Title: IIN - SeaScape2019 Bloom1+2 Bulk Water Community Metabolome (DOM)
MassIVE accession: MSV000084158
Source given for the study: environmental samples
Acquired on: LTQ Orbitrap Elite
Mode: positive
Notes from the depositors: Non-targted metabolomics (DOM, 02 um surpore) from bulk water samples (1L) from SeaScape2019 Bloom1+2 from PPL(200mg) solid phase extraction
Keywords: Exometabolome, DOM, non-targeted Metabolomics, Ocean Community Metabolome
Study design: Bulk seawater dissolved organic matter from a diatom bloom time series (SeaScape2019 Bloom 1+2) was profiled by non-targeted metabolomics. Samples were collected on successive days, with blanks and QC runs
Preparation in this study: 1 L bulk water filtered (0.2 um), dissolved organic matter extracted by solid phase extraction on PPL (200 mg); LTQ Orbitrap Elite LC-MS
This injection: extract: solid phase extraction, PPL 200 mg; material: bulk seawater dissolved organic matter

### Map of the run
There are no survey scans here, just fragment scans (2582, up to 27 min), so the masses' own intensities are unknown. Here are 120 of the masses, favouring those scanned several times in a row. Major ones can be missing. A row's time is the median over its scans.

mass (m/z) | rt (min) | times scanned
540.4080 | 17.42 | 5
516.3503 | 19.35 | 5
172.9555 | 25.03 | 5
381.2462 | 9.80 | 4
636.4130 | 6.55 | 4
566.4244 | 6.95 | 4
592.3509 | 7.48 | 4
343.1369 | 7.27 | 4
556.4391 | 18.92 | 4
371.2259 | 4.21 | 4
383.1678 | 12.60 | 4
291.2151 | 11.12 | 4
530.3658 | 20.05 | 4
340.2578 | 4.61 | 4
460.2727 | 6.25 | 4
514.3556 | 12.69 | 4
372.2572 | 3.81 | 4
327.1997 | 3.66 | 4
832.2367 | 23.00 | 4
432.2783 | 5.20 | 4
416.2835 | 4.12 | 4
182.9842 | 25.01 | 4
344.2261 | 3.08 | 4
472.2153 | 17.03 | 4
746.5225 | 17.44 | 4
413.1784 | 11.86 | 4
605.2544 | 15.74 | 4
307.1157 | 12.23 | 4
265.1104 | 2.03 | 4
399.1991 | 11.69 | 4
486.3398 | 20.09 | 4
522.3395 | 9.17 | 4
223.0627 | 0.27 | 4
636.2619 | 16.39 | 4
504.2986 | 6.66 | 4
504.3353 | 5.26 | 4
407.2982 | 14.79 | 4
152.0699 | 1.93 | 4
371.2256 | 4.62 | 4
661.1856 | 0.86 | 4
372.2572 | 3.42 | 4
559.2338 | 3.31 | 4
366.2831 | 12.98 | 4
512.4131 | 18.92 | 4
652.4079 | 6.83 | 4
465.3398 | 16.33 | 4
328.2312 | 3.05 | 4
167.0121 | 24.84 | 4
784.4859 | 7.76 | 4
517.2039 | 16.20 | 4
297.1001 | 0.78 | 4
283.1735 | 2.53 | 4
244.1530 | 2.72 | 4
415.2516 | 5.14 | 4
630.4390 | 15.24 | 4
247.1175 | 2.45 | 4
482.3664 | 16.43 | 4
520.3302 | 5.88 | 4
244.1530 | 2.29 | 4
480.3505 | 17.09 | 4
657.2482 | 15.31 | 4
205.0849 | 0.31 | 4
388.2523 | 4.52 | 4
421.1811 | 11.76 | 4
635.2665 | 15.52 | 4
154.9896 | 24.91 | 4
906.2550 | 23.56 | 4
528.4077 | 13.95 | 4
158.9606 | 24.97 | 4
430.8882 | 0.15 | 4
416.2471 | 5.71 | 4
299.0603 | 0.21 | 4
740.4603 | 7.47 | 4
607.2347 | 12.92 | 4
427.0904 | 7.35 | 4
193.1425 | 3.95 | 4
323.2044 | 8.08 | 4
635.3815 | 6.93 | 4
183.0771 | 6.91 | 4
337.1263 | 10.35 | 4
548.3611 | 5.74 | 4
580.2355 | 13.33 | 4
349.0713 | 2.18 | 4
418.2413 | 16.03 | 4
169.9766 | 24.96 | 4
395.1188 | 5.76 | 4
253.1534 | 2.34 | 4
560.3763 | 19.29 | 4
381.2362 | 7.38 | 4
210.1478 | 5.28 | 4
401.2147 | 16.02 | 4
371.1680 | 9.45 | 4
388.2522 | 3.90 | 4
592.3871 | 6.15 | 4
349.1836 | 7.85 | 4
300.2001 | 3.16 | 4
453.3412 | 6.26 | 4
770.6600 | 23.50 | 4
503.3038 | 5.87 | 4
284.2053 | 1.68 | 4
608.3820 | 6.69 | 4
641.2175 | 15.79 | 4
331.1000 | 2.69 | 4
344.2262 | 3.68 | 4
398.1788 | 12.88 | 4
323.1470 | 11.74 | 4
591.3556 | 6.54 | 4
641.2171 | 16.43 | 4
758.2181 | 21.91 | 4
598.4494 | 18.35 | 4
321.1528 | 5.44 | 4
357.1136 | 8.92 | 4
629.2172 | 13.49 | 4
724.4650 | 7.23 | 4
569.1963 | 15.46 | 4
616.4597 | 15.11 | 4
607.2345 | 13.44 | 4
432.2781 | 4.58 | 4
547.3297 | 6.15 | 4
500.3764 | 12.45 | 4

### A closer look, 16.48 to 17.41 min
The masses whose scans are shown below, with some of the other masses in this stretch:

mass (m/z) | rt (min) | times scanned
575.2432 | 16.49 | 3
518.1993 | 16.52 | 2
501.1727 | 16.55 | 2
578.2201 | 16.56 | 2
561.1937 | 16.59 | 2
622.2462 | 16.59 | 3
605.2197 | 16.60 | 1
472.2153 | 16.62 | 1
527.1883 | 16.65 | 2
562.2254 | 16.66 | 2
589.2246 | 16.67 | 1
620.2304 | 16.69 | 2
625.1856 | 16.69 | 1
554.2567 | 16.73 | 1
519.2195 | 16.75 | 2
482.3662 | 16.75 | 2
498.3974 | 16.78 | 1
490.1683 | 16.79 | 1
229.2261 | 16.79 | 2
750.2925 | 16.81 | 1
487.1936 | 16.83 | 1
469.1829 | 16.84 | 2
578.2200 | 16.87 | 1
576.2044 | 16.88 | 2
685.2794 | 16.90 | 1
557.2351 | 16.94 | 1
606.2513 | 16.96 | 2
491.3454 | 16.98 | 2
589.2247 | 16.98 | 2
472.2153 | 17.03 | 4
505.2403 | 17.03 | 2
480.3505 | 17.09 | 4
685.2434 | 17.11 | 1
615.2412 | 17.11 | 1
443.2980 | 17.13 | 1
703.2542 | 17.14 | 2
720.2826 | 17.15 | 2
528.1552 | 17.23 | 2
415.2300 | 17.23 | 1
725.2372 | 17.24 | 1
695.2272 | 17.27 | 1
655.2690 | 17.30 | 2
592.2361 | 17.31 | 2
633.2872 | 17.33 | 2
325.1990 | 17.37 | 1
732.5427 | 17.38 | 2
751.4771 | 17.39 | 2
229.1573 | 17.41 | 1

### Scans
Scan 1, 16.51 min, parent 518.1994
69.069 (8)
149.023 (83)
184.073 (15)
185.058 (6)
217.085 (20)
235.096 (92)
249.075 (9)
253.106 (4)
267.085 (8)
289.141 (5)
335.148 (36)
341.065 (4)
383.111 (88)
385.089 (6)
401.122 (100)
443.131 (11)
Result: Ion C26H32NO10+, likely [M+NH4]+ of C26H28O10; structure open. (p = 0.96). Likely class: Benzene and substituted derivatives.
Annotated peaks: m/z 69.069 C5H9+; m/z 149.023 C8H5O3+; m/z 185.058 C12H9O2+; m/z 217.085 C13H13O3+; m/z 235.096 C13H15O4+; m/z 249.075 C13H13O5+; m/z 253.106 C13H17O5+; m/z 267.085 C13H15O6+; m/z 335.148 C18H23O6+; m/z 341.065 C18H13O7+; m/z 383.111 C21H19O7+; m/z 385.089 C20H17O8+; m/z 401.122 C21H21O8+; m/z 443.131 C23H23O9+ loss of C3H9NO

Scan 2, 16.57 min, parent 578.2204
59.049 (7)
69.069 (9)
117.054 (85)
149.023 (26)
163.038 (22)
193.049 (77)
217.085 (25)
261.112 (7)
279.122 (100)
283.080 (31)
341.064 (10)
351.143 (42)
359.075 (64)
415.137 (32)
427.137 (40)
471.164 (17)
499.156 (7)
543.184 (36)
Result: Ion C28H36NO12+, likely [M+NH4]+ of C28H32O12; structure open. (p = 0.97).
Annotated peaks: m/z 59.049 C3H7O+; m/z 69.069 C5H9+; m/z 117.054 C5H9O3+; m/z 149.023 C8H5O3+; m/z 163.038 C9H7O3+; m/z 193.049 C10H9O4+; m/z 217.085 C13H13O3+; m/z 261.112 C15H17O4+; m/z 279.122 C15H19O5+; m/z 283.080 C13H15O7+; m/z 341.064 C18H13O7+; m/z 351.143 C18H23O7+; m/z 359.075 C18H15O8+; m/z 415.137 C22H23O8+; m/z 427.137 C23H23O8+; m/z 471.164 C25H27O9+; m/z 499.156 C26H27O10+; m/z 543.184 C28H31O11+ loss of H2O + NH3

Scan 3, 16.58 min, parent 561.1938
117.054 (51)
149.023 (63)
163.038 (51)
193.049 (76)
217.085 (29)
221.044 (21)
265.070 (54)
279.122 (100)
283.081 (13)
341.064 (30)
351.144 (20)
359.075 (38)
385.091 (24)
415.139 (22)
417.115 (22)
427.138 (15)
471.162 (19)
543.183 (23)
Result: Comes out with scan 2, and together they fit one molecule, C28H32O12, as [M+NH4]+ there and [M+H]+ here. The ion is then C28H33O12+.
Annotated peaks: m/z 117.054 C5H9O3+; m/z 149.023 C8H5O3+; m/z 163.038 C9H7O3+; m/z 193.049 C10H9O4+; m/z 217.085 C13H13O3+; m/z 221.044 C11H9O5+; m/z 265.070 C13H13O6+; m/z 279.122 C15H19O5+; m/z 283.081 C13H15O7+; m/z 341.064 C18H13O7+; m/z 351.144 C18H23O7+; m/z 359.075 C18H15O8+; m/z 385.091 C20H17O8+; m/z 417.115 C21H21O9+; m/z 427.138 C23H23O8+; m/z 471.162 C25H27O9+ loss of C3H6O3; m/z 543.183 C28H31O11+ loss of H2O

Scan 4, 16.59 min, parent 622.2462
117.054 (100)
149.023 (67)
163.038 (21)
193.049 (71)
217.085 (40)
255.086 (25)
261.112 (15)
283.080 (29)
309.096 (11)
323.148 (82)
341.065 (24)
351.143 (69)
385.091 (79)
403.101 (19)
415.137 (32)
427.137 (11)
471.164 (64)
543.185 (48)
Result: Ion C30H40NO13+, likely [M+NH4]+ of C30H36O13; structure open. (p = 0.97). Likely class: Carboxylic acids and derivatives.
Annotated peaks: m/z 117.054 C5H9O3+; m/z 149.023 C8H5O3+; m/z 163.038 C9H7O3+; m/z 193.049 C10H9O4+; m/z 217.085 C13H13O3+; m/z 255.086 C12H15O6+; m/z 261.112 C15H17O4+; m/z 283.080 C13H15O7+; m/z 309.096 C15H17O7+; m/z 323.148 C17H23O6+; m/z 341.065 C18H13O7+; m/z 351.143 C18H23O7+; m/z 385.091 C20H17O8+; m/z 403.101 C20H19O9+; m/z 415.137 C22H23O8+; m/z 427.137 C23H23O8+; m/z 471.164 C25H27O9+; m/z 543.185 C28H31O11+

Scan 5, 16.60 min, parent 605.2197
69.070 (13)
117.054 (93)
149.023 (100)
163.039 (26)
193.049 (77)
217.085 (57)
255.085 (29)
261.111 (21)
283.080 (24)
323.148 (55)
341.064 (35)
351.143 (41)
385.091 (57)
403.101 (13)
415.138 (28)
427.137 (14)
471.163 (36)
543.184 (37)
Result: Comes out with scan 4, and the two masses fit one molecule, C30H36O13, as [M+NH4]+ there and [M+H]+ here. That would make the ion C30H37O13+.
Annotated peaks: m/z 69.070 C5H9+; m/z 117.054 C5H9O3+; m/z 149.023 C8H5O3+; m/z 163.039 C9H7O3+; m/z 193.049 C10H9O4+; m/z 217.085 C13H13O3+; m/z 255.085 C12H15O6+; m/z 261.111 C15H17O4+; m/z 283.080 C13H15O7+; m/z 323.148 C17H23O6+; m/z 341.064 C18H13O7+; m/z 351.143 C18H23O7+; m/z 385.091 C20H17O8+; m/z 403.101 C20H19O9+; m/z 415.138 C22H23O8+; m/z 427.137 C23H23O8+; m/z 471.163 C25H27O9+; m/z 543.184 C28H31O11+ loss of C2H6O2

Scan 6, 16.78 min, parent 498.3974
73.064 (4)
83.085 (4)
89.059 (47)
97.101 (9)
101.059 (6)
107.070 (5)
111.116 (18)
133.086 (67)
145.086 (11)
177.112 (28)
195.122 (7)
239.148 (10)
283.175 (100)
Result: Ion formula probably C25H56NO8+. (p = 0.67).
Structure candidates for C25H52O8 [M+NH4]+, most likely first: OCCCCCCCCCCCCCOCCOCCOCCOCCOCCOCCO (in silico) (9%); CCCCCCCCCCCC(O)COCCOCCOCCOCCOCCOCCO (in silico) (3%); something else (88%)
Annotated peaks: m/z 73.064 C4H9O+; m/z 83.085 C6H11+; m/z 89.059 C4H9O2+; m/z 97.101 C7H13+; m/z 101.059 C5H9O2+; m/z 107.070 C4H11O3+; m/z 111.116 C8H15+; m/z 133.086 C6H13O3+; m/z 145.086 C7H13O3+; m/z 177.112 C8H17O4+; m/z 195.122 C8H19O5+; m/z 239.148 C10H23O6+; m/z 283.175 C12H27O7+

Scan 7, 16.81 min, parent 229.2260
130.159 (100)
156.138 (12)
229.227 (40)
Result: Ion C13H29N2O+, likely [M+H]+ of C13H28N2O; structure open. (p = 0.99).
Structure candidates for C13H28N2O [M+H]+, most likely first: 1,1,3-tributylurea, CCCCNC(=O)N(CCCC)CCCC (28%); something else (72%)
Annotated peaks: m/z 130.159 C8H20N+ loss of C5H9NO; m/z 156.138 C9H18NO+ loss of C4H11N; m/z 229.227 C13H29N2O+ precursor

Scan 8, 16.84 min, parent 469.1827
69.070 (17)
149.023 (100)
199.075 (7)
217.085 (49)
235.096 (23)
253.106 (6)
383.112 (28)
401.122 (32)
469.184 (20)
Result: Ion formula probably C26H29O8+. (p = 0.58).
Annotated peaks: m/z 69.070 C5H9+; m/z 149.023 C8H5O3+; m/z 199.075 C13H11O2+; m/z 217.085 C13H13O3+; m/z 235.096 C13H15O4+; m/z 253.106 C13H17O5+; m/z 383.112 C21H19O7+ loss of C5H10O; m/z 401.122 C21H21O8+ loss of C5H8; m/z 469.184 C26H29O8+ precursor

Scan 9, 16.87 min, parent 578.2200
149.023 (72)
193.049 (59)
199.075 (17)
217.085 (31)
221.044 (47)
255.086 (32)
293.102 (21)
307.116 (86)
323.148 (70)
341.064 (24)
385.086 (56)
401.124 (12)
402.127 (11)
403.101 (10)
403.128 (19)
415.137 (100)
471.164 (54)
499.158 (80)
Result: Ion C28H36NO12+, likely [M+NH4]+ of C28H32O12; structure open. (p = 0.98).
Annotated peaks: m/z 149.023 C8H5O3+; m/z 193.049 C10H9O4+; m/z 199.075 C13H11O2+; m/z 217.085 C13H13O3+; m/z 221.044 C11H9O5+; m/z 255.086 C12H15O6+; m/z 293.102 C15H17O6+; m/z 307.116 C16H19O6+; m/z 323.148 C17H23O6+; m/z 341.064 C18H13O7+; m/z 403.101 C20H19O9+; m/z 415.137 C22H23O8+; m/z 471.164 C25H27O9+; m/z 499.158 C26H27O10+

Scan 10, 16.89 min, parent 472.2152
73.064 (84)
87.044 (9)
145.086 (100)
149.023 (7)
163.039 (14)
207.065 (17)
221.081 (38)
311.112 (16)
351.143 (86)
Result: Ion C22H34NO10+, likely [M+NH4]+ of C22H30O10; structure open. (p = 0.99).
Annotated peaks: m/z 73.064 C4H9O+; m/z 87.044 C4H7O2+; m/z 145.086 C7H13O3+; m/z 149.023 C8H5O3+; m/z 163.039 C9H7O3+; m/z 207.065 C11H11O4+; m/z 221.081 C12H13O4+; m/z 311.112 C15H19O7+; m/z 351.143 C18H23O7+

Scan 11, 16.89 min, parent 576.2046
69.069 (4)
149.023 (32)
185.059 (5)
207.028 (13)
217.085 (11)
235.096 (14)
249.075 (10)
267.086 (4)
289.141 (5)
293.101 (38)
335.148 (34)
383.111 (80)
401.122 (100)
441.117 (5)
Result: Ion formula C28H34NO12+; adduct and structure open. (p = 0.95).
Annotated peaks: m/z 69.069 C5H9+; m/z 149.023 C8H5O3+; m/z 185.059 C12H9O2+; m/z 207.028 C10H7O5+; m/z 217.085 C13H13O3+; m/z 235.096 C13H15O4+; m/z 249.075 C13H13O5+; m/z 267.086 C13H15O6+; m/z 289.141 C17H21O4+; m/z 293.101 C15H17O6+; m/z 335.148 C18H23O6+; m/z 383.111 C21H19O7+; m/z 401.122 C21H21O8+; m/z 441.117 C23H21O9+

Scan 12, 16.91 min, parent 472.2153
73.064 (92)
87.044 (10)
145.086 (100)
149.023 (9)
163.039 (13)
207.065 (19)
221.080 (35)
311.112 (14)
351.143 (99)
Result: Ion C22H34NO10+, likely [M+NH4]+ of C22H30O10; structure open. (p = 0.99).
Annotated peaks: m/z 73.064 C4H9O+; m/z 87.044 C4H7O2+; m/z 145.086 C7H13O3+; m/z 149.023 C8H5O3+; m/z 163.039 C9H7O3+; m/z 207.065 C11H11O4+; m/z 221.080 C12H13O4+; m/z 311.112 C15H19O7+; m/z 351.143 C18H23O7+

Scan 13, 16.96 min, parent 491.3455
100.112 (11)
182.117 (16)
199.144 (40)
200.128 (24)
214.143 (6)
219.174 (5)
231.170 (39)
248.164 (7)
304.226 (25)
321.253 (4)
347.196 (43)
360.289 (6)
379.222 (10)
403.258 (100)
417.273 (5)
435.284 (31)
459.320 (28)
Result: Ion C28H47N2O5+, likely [M+H]+ of C28H46N2O5; structure open. (p = 0.98).
Structure candidates for C28H46N2O5 [M+H]+, most likely first: COC(=O)CCC(=O)NCCCCCCNC(=O)CCc1cc(C(C)(C)C)c(O)c(C(C)(C)C)c1 (in silico) (13%); something else (87%)
Annotated peaks: m/z 100.112 C6H14N+; m/z 182.117 C10H16NO2+; m/z 199.144 C10H19N2O2+; m/z 200.128 C10H18NO3+; m/z 214.143 C11H20NO3+; m/z 219.174 C15H23O+; m/z 231.170 C11H23N2O3+; m/z 248.164 C15H22NO2+; m/z 304.226 C19H30NO2+; m/z 321.253 C19H33N2O2+; m/z 347.196 C19H27N2O4+; m/z 360.289 C23H38NO2+; m/z 379.222 C20H31N2O5+; m/z 403.258 C23H35N2O4+ loss of C5H12O; m/z 417.273 C24H37N2O4+ loss of C4H10O; m/z 435.284 C24H39N2O5+ loss of C4H8; m/z 459.320 C27H43N2O4+ loss of CH4O

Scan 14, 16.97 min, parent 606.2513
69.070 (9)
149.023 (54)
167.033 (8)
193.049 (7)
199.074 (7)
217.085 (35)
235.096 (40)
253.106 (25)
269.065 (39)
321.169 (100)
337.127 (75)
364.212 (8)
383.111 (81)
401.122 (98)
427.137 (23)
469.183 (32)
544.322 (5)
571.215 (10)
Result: Ion C30H40NO12+, likely [M+NH4]+ of C30H36O12; structure open. (p = 0.95).
Annotated peaks: m/z 69.070 C5H9+; m/z 149.023 C8H5O3+; m/z 167.033 C8H7O4+; m/z 193.049 C10H9O4+; m/z 199.074 C13H11O2+; m/z 217.085 C13H13O3+; m/z 235.096 C13H15O4+; m/z 253.106 C13H17O5+; m/z 269.065 C12H13O7+; m/z 321.169 C18H25O5+; m/z 337.127 C17H21O7+; m/z 364.212 C20H30NO5+; m/z 383.111 C21H19O7+; m/z 401.122 C21H21O8+; m/z 427.137 C23H23O8+; m/z 469.183 C26H29O8+; m/z 571.215 C30H35O11+ loss of H2O + NH3

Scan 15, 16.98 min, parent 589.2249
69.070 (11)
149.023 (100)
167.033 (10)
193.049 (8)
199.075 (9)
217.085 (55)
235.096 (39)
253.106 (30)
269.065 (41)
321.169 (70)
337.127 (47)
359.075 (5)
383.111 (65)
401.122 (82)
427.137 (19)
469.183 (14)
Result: Elutes with scan 14, and together they fit one molecule, C30H36O12, as [M+NH4]+ there and [M+H]+ here. That would make the ion C30H37O12+.
Annotated peaks: m/z 69.070 C5H9+; m/z 149.023 C8H5O3+; m/z 167.033 C8H7O4+; m/z 193.049 C10H9O4+; m/z 199.075 C13H11O2+; m/z 217.085 C13H13O3+; m/z 235.096 C13H15O4+; m/z 253.106 C13H17O5+; m/z 269.065 C12H13O7+; m/z 321.169 C18H25O5+; m/z 337.127 C17H21O7+; m/z 359.075 C18H15O8+; m/z 383.111 C21H19O7+; m/z 401.122 C21H21O8+; m/z 427.137 C23H23O8+; m/z 469.183 C26H29O8+

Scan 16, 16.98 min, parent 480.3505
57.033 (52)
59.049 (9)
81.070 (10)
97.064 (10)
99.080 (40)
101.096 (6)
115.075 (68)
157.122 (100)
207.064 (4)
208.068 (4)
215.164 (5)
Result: Ion C24H50NO8+, likely [M+NH4]+ of C24H46O8; structure open. (p = 0.96).
Annotated peaks: m/z 57.033 C3H5O+; m/z 59.049 C3H7O+; m/z 81.070 C6H9+; m/z 97.064 C6H9O+; m/z 99.080 C6H11O+; m/z 101.096 C6H13O+; m/z 115.075 C6H11O2+; m/z 157.122 C9H17O2+; m/z 207.064 C11H11O4+; m/z 215.164 C12H23O3+

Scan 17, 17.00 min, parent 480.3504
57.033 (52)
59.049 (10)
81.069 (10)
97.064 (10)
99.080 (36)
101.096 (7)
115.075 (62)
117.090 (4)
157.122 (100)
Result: Ion C24H50NO8+, likely [M+NH4]+ of C24H46O8; structure open. (p = 0.97).
Annotated peaks: m/z 57.033 C3H5O+; m/z 59.049 C3H7O+; m/z 81.069 C6H9+; m/z 97.064 C6H9O+; m/z 99.080 C6H11O+; m/z 101.096 C6H13O+; m/z 115.075 C6H11O2+; m/z 117.090 C6H13O2+; m/z 157.122 C9H17O2+

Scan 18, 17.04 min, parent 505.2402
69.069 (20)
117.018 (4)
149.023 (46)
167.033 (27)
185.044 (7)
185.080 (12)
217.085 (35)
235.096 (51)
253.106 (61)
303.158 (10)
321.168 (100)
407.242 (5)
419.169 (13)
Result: Ion formula probably C27H37O9+. (p = 0.64).
Annotated peaks: m/z 69.069 C5H9+; m/z 117.018 C4H5O4+; m/z 149.023 C8H5O3+; m/z 167.033 C8H7O4+; m/z 185.044 C8H9O5+; m/z 185.080 C9H13O4+; m/z 217.085 C13H13O3+; m/z 235.096 C13H15O4+; m/z 253.106 C13H17O5+; m/z 303.158 C18H23O4+; m/z 321.168 C18H25O5+; m/z 407.242 C23H35O6+ loss of C4H2O3; m/z 419.169 C22H27O8+ loss of C5H10O

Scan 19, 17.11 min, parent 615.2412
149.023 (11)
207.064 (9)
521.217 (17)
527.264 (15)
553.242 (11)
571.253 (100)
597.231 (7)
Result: Ion C33H35N4O8+, likely [M+H]+ of C33H34N4O8; structure open. (p = 0.77).
Annotated peaks: m/z 149.023 C8H5O3+; m/z 207.064 C11H11O4+; m/z 521.217 C31H29N4O4+ loss of C2H6O4; m/z 527.264 C31H35N4O4+ loss of C2O4; m/z 553.242 C32H33N4O5+ loss of CH2O3; m/z 571.253 C32H35N4O6+ loss of CO2; m/z 597.231 C33H33N4O7+ loss of H2O

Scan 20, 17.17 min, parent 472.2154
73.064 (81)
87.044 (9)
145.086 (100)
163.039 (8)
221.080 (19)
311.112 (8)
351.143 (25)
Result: Ion C22H34NO10+, likely [M+NH4]+ of C22H30O10; structure open. (p = 0.99).
Annotated peaks: m/z 73.064 C4H9O+; m/z 87.044 C4H7O2+; m/z 145.086 C7H13O3+; m/z 163.039 C9H7O3+; m/z 221.080 C12H13O4+; m/z 311.112 C15H19O7+; m/z 351.143 C18H23O7+

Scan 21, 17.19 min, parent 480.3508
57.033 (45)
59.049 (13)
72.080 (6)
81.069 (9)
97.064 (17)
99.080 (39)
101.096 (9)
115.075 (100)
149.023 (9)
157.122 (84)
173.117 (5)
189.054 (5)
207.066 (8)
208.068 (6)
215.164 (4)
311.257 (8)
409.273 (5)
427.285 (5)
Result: Ion C24H50NO8+, likely [M+NH4]+ of C24H46O8; structure open. (p = 0.95).
Annotated peaks: m/z 57.033 C3H5O+; m/z 59.049 C3H7O+; m/z 81.069 C6H9+; m/z 97.064 C6H9O+; m/z 99.080 C6H11O+; m/z 101.096 C6H13O+; m/z 115.075 C6H11O2+; m/z 149.023 C8H5O3+; m/z 157.122 C9H17O2+; m/z 173.117 C9H17O3+; m/z 189.054 C11H9O3+; m/z 215.164 C12H23O3+

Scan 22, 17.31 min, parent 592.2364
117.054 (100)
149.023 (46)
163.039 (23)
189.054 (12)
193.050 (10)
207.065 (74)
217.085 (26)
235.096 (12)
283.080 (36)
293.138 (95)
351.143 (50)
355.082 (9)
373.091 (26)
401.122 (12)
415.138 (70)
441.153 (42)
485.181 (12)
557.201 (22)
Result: Ion C29H38NO12+, likely [M+NH4]+ of C29H34O12; structure open. (p = 0.94).
Annotated peaks: m/z 117.054 C5H9O3+; m/z 149.023 C8H5O3+; m/z 163.039 C9H7O3+; m/z 189.054 C11H9O3+; m/z 193.050 C10H9O4+; m/z 207.065 C11H11O4+; m/z 217.085 C13H13O3+; m/z 235.096 C13H15O4+; m/z 283.080 C13H15O7+; m/z 293.138 C16H21O5+; m/z 351.143 C18H23O7+; m/z 373.091 C19H17O8+; m/z 401.122 C21H21O8+; m/z 415.138 C22H23O8+; m/z 441.153 C24H25O8+; m/z 485.181 C26H29O9+; m/z 557.201 C29H33O11+ loss of H2O + NH3

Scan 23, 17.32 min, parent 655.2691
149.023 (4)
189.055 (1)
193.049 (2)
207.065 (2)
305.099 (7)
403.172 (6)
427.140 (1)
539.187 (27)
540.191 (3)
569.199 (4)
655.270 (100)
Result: Ion C33H44NaO12+, likely [M+Na]+ of C33H44O12; structure open. (p = 0.92).
Annotated peaks: m/z 149.023 C8H5O3+; m/z 189.055 C11H9O3+; m/z 193.049 C10H9O4+; m/z 207.065 C11H11O4+; m/z 305.099 C14H18NaO6+; m/z 403.172 C20H28NaO7+; m/z 539.187 C27H32NaO10+; m/z 655.270 C33H44NaO12+ precursor

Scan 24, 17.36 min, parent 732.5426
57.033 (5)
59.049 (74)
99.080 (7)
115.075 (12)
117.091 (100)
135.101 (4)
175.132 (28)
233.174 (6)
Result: C36H74O13, seen as [M+NH4]+; assigned to PPG (12), CC(O)COC(C)COC(C)COC(C)COC(C)COC(C)COC(C)COC(C)COC(C)COC(C)COC(C)COC(C)CO. (p = 0.94). Likely class: Organooxygen compounds.
Structure candidates for C36H74O13 [M+NH4]+, most likely first: PPG (12), CC(O)COC(C)COC(C)COC(C)COC(C)COC(C)COC(C)COC(C)COC(C)COC(C)COC(C)COC(C)CO (94%); something else (6%)
Annotated peaks: m/z 57.033 C3H5O+; m/z 59.049 C3H7O+; m/z 99.080 C6H11O+; m/z 115.075 C6H11O2+; m/z 117.091 C6H13O2+; m/z 135.101 C6H15O3+; m/z 175.132 C9H19O3+; m/z 233.174 C12H25O4+

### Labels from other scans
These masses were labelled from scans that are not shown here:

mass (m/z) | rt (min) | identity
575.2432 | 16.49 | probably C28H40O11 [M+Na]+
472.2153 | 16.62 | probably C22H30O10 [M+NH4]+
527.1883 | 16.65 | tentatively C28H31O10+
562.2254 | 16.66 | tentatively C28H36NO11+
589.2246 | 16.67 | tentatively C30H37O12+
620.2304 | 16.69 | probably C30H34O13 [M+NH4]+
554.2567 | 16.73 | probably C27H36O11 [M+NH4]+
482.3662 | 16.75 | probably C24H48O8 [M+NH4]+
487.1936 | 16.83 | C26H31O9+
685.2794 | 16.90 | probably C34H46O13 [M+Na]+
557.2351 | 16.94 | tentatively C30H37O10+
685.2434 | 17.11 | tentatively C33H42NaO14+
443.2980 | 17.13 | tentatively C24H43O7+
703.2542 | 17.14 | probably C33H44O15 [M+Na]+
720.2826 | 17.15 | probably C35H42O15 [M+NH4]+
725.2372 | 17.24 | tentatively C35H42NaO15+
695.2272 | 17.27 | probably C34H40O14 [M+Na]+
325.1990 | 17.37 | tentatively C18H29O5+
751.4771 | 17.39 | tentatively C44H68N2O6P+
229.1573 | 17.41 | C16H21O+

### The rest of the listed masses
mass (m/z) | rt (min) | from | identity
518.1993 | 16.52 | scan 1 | probably C26H28O10 [M+NH4]+
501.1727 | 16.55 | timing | probably [M+H]+ of the molecule that gives 518.1993 (C26H28O10)
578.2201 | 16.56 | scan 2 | probably C28H32O12 [M+NH4]+
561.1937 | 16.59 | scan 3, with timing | probably [M+H]+ of the molecule that gives 578.2201 (C28H32O12)
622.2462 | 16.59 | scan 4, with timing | probably [M+NH4]+ of the molecule that gives 605.2197 (C30H36O13)
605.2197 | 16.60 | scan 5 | probably C30H36O13 [M+H]+
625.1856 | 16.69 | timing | probably [M+Na]+ of the molecule that gives 620.2304 (C30H34O13)
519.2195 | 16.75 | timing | probably [M+H-H2O]+ of the molecule that gives 554.2567 (C27H36O11)
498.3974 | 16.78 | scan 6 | tentatively C25H56NO8+
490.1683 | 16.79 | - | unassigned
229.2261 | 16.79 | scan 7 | probably C13H28N2O [M+H]+
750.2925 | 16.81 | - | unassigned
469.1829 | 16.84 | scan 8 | tentatively C26H29O8+
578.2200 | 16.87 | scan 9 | probably C28H32O12 [M+NH4]+
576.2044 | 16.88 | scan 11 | C28H34NO12+
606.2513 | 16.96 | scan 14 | probably C30H36O12 [M+NH4]+
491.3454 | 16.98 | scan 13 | probably C28H46N2O5 [M+H]+
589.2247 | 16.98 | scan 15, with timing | probably [M+H]+ of the molecule that gives 606.2513 (C30H36O12)
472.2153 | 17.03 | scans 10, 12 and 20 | probably C22H30O10 [M+NH4]+
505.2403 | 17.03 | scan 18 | tentatively C27H37O9+
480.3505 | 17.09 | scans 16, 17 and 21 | probably C24H46O8 [M+NH4]+
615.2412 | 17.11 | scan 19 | probably C33H34N4O8 [M+H]+
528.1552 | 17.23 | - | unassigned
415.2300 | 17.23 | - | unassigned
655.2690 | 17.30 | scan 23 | probably C33H44O12 [M+Na]+
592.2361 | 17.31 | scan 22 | probably C29H34O12 [M+NH4]+
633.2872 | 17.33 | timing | probably [M+H]+ of the molecule that gives 655.2690 (C33H44O12)
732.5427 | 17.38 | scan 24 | PPG (12), C36H74O13 [M+NH4]+, usually a lab contaminant

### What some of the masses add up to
- At 16.52 min, 2 masses probably come from one molecule, C26H28O10: 518.1993 [M+NH4]+ and 501.1727 [M+H]+.
- At 16.56 min, 2 masses probably come from one molecule, C28H32O12: 578.2201 [M+NH4]+ and 561.1937 [M+H]+.
- At 16.60 min, 2 masses probably come from one molecule, C30H36O13: 605.2197 [M+H]+ and 622.2462 [M+NH4]+.
- At 16.69 min, 2 masses probably come from one molecule, C30H34O13: 620.2304 [M+NH4]+ and 625.1856 [M+Na]+.
- At 16.73 min, 2 masses probably come from one molecule, C27H36O11: 554.2567 [M+NH4]+ and 519.2195 [M+H-H2O]+.
- At 16.96 min, 2 masses probably come from one molecule, C30H36O12: 606.2513 [M+NH4]+ and 589.2247 [M+H]+.
- At 17.30 min, 2 masses probably come from one molecule, C33H44O12: 655.2690 [M+Na]+ and 633.2872 [M+H]+.